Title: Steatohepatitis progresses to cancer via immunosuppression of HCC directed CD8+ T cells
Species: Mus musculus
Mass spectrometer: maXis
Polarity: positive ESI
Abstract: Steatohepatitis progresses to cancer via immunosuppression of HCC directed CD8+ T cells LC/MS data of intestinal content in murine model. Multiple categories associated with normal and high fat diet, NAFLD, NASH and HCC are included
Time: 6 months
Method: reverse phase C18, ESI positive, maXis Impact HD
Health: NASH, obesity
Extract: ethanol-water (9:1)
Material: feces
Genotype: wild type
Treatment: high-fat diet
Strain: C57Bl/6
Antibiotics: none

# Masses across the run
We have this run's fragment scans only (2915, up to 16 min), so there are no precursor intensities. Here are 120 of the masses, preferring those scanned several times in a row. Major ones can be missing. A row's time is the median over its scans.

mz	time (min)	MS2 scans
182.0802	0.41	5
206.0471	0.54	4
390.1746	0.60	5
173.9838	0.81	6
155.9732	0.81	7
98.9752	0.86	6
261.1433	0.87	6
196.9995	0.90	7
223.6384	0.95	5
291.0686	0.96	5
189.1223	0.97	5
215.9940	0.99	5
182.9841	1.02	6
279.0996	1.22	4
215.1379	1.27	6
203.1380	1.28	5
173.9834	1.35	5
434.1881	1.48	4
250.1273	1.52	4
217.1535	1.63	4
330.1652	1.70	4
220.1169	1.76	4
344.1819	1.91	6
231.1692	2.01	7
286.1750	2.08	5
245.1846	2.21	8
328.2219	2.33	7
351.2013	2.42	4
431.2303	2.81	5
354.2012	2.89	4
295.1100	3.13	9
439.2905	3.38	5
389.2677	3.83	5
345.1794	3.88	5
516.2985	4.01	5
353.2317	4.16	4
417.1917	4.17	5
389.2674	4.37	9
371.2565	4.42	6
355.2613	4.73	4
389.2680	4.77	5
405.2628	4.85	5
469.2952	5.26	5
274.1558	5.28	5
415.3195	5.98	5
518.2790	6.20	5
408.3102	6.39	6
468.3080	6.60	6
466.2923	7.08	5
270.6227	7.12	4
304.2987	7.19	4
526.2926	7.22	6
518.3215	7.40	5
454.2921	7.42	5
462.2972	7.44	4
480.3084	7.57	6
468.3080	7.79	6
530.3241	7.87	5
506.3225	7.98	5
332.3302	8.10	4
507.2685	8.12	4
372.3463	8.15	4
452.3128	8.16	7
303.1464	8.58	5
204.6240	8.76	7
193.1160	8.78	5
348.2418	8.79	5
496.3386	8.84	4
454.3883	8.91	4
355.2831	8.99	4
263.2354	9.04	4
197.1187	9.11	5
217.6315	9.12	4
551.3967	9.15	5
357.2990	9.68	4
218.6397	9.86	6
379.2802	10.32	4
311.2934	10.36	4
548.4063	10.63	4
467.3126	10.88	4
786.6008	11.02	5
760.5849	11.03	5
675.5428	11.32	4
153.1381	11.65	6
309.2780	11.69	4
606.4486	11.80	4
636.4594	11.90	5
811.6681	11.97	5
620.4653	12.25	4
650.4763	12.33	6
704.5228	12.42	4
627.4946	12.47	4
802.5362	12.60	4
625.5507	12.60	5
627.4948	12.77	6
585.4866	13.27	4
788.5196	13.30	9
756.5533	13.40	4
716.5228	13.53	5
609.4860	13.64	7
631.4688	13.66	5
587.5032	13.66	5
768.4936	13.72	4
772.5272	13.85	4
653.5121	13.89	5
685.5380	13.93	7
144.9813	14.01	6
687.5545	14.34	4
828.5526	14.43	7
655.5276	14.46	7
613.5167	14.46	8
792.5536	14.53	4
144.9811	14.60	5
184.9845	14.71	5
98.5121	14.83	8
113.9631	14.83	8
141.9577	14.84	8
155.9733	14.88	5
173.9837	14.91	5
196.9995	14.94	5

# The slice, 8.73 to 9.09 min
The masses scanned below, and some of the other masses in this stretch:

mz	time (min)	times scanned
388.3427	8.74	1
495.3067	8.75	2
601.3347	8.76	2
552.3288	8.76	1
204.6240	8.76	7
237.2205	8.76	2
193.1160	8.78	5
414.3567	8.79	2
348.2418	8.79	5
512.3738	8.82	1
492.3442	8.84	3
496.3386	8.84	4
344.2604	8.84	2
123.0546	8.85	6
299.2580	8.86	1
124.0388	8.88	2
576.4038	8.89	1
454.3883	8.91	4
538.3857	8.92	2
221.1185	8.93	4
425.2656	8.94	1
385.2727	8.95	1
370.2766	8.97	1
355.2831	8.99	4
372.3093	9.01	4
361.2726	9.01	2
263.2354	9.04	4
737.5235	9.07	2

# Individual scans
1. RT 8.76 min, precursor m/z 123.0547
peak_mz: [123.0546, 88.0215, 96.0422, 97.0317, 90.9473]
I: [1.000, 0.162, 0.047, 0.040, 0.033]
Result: Ion C6H7N2O+, likely [M+H]+ of C6H6N2O; structure open.

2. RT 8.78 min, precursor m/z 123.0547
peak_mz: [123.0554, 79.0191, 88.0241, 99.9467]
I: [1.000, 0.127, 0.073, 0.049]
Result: Tentative composition C6H7N2O+.

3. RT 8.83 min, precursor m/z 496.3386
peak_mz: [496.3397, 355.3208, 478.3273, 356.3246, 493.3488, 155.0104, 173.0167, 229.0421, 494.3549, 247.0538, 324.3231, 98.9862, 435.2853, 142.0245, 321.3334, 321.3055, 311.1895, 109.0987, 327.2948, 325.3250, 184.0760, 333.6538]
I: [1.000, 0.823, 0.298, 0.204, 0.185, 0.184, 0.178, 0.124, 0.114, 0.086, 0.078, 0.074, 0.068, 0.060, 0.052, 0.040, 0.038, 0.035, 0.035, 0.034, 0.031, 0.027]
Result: Fragments: 478.3273 C24H49NO6P+, 355.3208 C22H43O3+. Fragments are those of a lysophosphatidylethanolamine. Mass fits LPE 19:0, C24H50NO7P, as [M+H]+.

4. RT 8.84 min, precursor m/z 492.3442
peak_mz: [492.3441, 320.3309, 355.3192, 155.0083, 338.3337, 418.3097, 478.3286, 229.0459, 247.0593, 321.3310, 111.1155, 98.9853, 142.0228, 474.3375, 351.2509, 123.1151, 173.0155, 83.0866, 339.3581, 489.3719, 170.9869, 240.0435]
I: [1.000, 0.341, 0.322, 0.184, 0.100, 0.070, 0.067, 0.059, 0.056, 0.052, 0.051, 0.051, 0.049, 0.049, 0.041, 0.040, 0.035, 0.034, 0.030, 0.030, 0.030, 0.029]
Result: Tentatively the lipid CAR 20:1 (C27H51NO4, [M+K]+). This ion alone may not settle the call.

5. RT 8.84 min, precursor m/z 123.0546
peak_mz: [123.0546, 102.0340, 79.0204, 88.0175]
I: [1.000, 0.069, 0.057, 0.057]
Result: Mass differences fit H2O + NH3 to 88.0175. Tentative composition C6H7N2O+.

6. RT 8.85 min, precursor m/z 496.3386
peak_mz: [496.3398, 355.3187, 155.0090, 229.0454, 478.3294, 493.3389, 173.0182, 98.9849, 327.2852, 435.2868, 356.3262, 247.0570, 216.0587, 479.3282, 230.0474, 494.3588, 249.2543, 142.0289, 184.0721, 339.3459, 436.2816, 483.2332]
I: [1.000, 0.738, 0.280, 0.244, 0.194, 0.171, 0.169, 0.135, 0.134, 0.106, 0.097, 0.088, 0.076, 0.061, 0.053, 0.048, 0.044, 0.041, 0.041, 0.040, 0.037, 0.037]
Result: Fragment formulas: 478.3294 C24H49NO6P+, 355.3187 C22H43O3+, 327.2852 C20H39O3+, 229.0454 C6H14O7P+, 155.0090 C3H8O5P+, 98.9849 H4O4P+. Composition C24H51NO7P+; not identified further. Class: Glycerophospholipids.

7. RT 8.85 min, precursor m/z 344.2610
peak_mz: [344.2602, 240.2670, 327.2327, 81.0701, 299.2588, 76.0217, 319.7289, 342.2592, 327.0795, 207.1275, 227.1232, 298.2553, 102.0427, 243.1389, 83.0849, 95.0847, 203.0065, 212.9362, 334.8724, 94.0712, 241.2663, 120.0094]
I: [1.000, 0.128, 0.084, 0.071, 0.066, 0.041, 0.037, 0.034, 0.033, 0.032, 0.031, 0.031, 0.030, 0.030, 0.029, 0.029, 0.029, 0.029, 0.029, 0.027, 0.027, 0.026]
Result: Mass differences fit NH3 to 327.2327, CH2O2 to 298.2553. Tentative composition C19H38NO2S+. This scan alone may not settle the call.

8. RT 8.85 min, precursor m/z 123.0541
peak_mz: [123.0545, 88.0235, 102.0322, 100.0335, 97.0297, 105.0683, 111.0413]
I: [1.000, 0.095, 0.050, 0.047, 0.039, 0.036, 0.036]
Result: Tentative composition C6H7N2O+.

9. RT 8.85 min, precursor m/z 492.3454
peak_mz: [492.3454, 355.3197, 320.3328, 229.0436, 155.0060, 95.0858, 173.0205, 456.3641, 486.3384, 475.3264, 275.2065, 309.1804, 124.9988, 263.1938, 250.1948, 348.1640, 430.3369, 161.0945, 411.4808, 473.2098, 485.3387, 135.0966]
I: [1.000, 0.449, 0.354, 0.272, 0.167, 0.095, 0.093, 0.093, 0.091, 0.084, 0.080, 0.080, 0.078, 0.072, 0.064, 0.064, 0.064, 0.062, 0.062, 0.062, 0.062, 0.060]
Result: Tentative composition C25H51NO6P+. This scan alone may not settle the call.

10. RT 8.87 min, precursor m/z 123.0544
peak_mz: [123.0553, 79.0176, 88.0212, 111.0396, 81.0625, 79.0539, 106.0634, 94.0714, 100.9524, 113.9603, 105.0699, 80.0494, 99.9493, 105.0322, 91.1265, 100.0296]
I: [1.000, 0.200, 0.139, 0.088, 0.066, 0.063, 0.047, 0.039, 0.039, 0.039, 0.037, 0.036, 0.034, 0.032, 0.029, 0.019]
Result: Mass differences fit HNCO to 80.0494. Tentative composition C6H7N2O+. This scan alone may not settle the call.

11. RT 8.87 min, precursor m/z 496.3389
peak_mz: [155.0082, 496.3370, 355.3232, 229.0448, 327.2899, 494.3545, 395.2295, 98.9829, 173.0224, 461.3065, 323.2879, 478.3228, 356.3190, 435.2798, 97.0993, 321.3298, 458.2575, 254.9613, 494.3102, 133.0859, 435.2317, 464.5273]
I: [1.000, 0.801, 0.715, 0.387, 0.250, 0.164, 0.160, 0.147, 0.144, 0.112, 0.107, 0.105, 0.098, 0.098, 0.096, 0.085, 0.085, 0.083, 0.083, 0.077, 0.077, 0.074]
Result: Mass differences fit C2H8NO4P to 355.3232. Composition C24H51NO7P+; not identified further. This scan alone may not settle the call.

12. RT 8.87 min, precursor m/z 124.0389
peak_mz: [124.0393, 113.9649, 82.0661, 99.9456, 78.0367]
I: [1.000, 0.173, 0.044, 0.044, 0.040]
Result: Tentative composition C6H6NO2+.

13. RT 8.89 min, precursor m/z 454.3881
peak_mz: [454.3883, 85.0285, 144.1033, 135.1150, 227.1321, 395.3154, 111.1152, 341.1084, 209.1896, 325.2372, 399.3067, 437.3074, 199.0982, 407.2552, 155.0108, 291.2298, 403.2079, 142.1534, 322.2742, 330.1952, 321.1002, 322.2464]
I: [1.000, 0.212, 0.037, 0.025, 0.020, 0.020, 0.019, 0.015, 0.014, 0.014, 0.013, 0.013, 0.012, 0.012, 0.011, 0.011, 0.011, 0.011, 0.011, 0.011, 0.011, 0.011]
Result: Comes out with scan 4, and the two masses fit one molecule, C27H51NO4, as [M+K]+ there and [M+H]+ here. So this ion is probably C27H52NO4+.

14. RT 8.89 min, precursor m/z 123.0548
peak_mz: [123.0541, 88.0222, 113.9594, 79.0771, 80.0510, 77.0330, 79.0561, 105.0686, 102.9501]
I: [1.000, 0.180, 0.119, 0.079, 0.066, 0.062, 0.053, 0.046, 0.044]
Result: Tentative composition C6H7N2O+.

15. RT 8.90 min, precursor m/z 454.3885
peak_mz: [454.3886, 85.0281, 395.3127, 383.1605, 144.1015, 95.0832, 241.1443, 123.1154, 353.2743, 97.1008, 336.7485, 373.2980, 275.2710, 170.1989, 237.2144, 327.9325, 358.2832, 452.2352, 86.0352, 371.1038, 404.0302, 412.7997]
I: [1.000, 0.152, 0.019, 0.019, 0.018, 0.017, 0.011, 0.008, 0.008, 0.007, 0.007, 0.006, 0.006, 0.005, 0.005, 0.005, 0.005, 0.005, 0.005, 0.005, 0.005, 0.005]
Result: Appears at about the same time as scan 4, and the two masses fit one molecule, C27H51NO4, as [M+K]+ there and [M+H]+ here. Fragment formulas: 395.3127 C24H43O4+, 241.1443 C13H21O4+, 144.1015 C7H14NO2+, 123.1154 C9H15+, 97.1008 C7H13+, 85.0281 C4H5O2+. Fragments are those of a acylcarnitine. Mass fits CAR 20:1, C27H51NO4, as [M+H]+. The chain is known only by its carbons and double bonds.

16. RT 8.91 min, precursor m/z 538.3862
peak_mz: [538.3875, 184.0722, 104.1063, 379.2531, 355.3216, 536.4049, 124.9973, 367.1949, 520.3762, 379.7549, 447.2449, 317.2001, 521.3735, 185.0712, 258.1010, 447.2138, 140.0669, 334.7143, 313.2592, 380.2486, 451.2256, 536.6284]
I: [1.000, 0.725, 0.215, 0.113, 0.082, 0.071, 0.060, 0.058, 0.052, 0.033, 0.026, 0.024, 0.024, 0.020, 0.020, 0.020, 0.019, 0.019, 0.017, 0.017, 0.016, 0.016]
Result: Fragment formulas: 520.3762 C27H55NO6P+, 355.3216 C22H43O3+, 184.0722 C5H15NO4P+, 104.1063 C5H14NO+. LPC 19:0, C27H56NO7P, [M+H]+; lysophosphatidylcholine by its class-specific fragments.

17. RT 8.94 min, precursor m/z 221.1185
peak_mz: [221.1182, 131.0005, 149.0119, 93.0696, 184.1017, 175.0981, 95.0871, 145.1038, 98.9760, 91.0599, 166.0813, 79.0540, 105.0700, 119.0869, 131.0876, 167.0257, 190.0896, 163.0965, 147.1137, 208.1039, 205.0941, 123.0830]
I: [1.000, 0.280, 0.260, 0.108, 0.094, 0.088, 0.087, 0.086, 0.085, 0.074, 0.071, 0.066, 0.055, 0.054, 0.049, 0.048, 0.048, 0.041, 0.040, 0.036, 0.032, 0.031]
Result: Tentative composition C13H17O3+. Possibly formed in the source.

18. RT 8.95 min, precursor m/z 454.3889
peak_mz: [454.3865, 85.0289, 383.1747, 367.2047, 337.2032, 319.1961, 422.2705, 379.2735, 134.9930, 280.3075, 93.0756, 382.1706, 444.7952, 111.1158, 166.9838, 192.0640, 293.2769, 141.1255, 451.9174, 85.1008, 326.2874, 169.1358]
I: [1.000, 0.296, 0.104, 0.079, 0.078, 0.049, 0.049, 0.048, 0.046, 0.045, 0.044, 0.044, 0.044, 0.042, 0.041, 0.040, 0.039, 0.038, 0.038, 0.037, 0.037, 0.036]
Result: Comes out with scan 4, and the two masses fit one molecule, C27H51NO4, as [M+K]+ there and [M+H]+ here. So this ion is probably C27H52NO4+.

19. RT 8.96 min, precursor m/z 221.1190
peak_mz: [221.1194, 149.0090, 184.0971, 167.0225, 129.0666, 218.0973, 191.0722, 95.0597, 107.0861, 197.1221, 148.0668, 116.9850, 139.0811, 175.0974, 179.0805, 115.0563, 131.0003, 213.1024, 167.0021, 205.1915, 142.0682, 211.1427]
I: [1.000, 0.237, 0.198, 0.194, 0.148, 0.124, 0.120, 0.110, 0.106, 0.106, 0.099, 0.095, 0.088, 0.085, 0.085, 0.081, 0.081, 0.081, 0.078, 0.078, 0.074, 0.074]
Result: Fragments with one fitting formula: 107.0861 C8H11+.

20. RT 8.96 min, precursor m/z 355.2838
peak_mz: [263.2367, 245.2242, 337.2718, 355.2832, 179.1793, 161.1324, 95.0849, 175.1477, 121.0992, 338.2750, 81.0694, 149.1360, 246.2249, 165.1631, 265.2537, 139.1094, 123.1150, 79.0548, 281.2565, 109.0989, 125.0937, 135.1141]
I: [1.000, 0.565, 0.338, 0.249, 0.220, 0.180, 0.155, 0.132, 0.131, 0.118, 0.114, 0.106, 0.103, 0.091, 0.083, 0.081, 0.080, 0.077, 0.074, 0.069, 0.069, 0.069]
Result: Assigned product ions: 337.2718 C21H37O3+, 263.2367 C18H31O+, 245.2242 C18H29+, 179.1793 C13H23+, 161.1324 C12H17+, 95.0849 C7H11+. [M+H]+ of C21H38O4. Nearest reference: MG 18:2; the fit is partial. Class: monoacylglycerol.

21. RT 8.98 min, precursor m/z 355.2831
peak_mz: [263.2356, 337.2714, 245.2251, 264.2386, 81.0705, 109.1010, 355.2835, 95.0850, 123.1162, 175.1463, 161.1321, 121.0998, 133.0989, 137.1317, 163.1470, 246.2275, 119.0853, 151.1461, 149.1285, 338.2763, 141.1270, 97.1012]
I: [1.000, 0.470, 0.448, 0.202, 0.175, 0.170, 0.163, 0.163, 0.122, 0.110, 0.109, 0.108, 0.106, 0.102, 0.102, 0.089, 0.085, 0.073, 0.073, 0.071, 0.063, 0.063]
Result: Assigned ions: 337.2714 C21H37O3+, 263.2356 C18H31O+, 245.2251 C18H29+. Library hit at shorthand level: MG 18:2 | C21H38O4 | [M+H]+. Class: monoacylglycerol.

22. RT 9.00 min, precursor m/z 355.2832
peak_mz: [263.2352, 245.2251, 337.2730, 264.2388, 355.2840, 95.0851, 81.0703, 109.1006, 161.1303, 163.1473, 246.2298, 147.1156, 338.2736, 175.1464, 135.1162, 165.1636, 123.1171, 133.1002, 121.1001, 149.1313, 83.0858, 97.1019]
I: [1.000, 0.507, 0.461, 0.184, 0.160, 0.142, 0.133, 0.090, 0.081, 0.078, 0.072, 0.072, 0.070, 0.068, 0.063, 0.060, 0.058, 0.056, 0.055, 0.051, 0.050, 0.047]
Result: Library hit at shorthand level: MG 18:2 | C21H38O4 | [M+H]+. (monoacylglycerol)

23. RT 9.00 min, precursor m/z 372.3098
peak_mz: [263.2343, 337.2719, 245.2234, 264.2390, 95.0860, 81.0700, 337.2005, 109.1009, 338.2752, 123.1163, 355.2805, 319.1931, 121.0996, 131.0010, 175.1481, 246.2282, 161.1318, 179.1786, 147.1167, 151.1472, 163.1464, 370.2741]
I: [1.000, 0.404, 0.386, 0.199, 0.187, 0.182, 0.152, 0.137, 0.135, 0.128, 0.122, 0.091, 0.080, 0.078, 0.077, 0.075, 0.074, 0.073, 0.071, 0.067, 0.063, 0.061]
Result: Comes out with scan 21, and the two masses fit one molecule, C21H38O4, as [M+H]+ there and [M+NH4]+ here. Assigned product ions: 337.2719 C21H37O3+, 263.2343 C18H31O+. C21H38O4, [M+NH4]+: MG 18:2 or an isomer (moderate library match). Class: monoacylglycerol.

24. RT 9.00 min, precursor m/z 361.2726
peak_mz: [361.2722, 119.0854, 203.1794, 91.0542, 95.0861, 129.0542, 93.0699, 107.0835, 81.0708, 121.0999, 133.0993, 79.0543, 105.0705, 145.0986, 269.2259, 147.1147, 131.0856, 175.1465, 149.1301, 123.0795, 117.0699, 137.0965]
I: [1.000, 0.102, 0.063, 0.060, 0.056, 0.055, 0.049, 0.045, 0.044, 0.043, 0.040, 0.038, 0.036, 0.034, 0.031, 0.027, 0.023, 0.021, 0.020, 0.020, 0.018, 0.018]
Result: Assigned ions: 203.1794 C15H23+, 119.0854 C9H11+. Composition C23H37O3+; not identified further.

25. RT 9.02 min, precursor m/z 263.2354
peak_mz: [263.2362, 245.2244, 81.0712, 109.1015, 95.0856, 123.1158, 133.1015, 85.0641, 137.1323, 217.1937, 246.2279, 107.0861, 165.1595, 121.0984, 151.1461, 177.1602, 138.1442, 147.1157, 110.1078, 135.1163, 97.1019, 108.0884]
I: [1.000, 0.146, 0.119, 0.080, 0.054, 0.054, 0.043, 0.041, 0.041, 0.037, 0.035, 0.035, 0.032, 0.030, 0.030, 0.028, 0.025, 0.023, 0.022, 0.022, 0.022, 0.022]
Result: Fragments: 245.2244 C18H29+, 133.1015 C10H13+, 123.1158 C9H15+, 109.1015 C8H13+, 95.0856 C7H11+, 85.0641 C5H9O+. Composition C18H31O+; not identified further. Class: Fatty Acyls. Possibly formed in the source.

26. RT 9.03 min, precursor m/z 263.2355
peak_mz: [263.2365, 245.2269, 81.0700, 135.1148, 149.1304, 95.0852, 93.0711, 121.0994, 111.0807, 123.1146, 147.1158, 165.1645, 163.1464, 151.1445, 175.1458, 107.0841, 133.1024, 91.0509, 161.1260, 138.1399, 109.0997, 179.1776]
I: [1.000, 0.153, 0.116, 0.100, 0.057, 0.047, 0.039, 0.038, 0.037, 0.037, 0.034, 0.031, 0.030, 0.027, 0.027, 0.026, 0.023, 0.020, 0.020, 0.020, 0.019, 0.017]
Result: Peaks explained: 245.2269 C18H29+, 135.1148 C10H15+, 81.0700 C6H9+. Composition C18H31O+; not identified further. Class: Fatty Acyls. Possibly formed in the source.

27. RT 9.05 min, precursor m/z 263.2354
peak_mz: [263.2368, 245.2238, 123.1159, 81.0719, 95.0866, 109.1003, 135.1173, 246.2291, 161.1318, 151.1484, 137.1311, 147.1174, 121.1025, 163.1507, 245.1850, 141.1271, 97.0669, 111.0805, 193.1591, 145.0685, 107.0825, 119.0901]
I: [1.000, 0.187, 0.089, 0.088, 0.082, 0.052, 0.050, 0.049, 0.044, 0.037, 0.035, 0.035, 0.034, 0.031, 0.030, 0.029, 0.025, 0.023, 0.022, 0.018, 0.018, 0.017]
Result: Fragments: 245.2238 C18H29+, 123.1159 C9H15+, 109.1003 C8H13+, 95.0866 C7H11+. Composition C18H31O+; not identified further. Class: Fatty Acyls. Possibly formed in the source.

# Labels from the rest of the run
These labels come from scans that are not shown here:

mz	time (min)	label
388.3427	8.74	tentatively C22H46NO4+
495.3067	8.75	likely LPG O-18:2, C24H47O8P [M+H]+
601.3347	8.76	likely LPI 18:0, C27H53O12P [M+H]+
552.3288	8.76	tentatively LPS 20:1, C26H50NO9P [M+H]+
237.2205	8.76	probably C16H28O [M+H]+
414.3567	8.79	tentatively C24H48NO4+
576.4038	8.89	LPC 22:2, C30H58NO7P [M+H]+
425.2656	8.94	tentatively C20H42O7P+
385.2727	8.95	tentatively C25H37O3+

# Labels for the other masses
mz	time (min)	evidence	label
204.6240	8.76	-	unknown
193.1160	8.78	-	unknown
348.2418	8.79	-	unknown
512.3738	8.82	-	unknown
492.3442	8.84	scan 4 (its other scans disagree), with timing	probably [M+K]+ of the molecule that gives 454.3883 (CAR 20:1)
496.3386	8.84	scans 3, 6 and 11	LPE 19:0, C24H50NO7P [M+H]+
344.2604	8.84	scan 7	tentatively C19H38NO2S+
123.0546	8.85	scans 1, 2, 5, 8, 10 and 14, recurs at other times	probably C6H6N2O [M+H]+ (perhaps background, or a peak's tail)
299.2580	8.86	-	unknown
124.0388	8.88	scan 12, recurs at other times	tentatively C6H6NO2+ (perhaps background, or a peak's tail)
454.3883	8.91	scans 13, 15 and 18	CAR 20:1, C27H51NO4 [M+H]+
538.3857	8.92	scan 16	LPC 19:0, C27H56NO7P [M+H]+
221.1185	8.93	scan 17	tentatively C13H17O3+
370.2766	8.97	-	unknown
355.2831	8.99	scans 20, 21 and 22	putatively MG 18:2, C21H38O4 [M+H]+
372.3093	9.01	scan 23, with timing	probably [M+NH4]+ of the molecule that gives 355.2831 (putatively MG 18:2)
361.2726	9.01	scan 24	C23H37O3+
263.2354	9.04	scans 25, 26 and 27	C18H31O+
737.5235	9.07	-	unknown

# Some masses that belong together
- At 8.91 min, 2 masses probably come from one molecule, CAR 20:1 (C27H51NO4): 454.3883 [M+H]+ and 492.3442 [M+K]+.
- At 8.99 min, 2 masses probably come from one molecule, putatively MG 18:2 (C21H38O4): 355.2831 [M+H]+ and 372.3093 [M+NH4]+.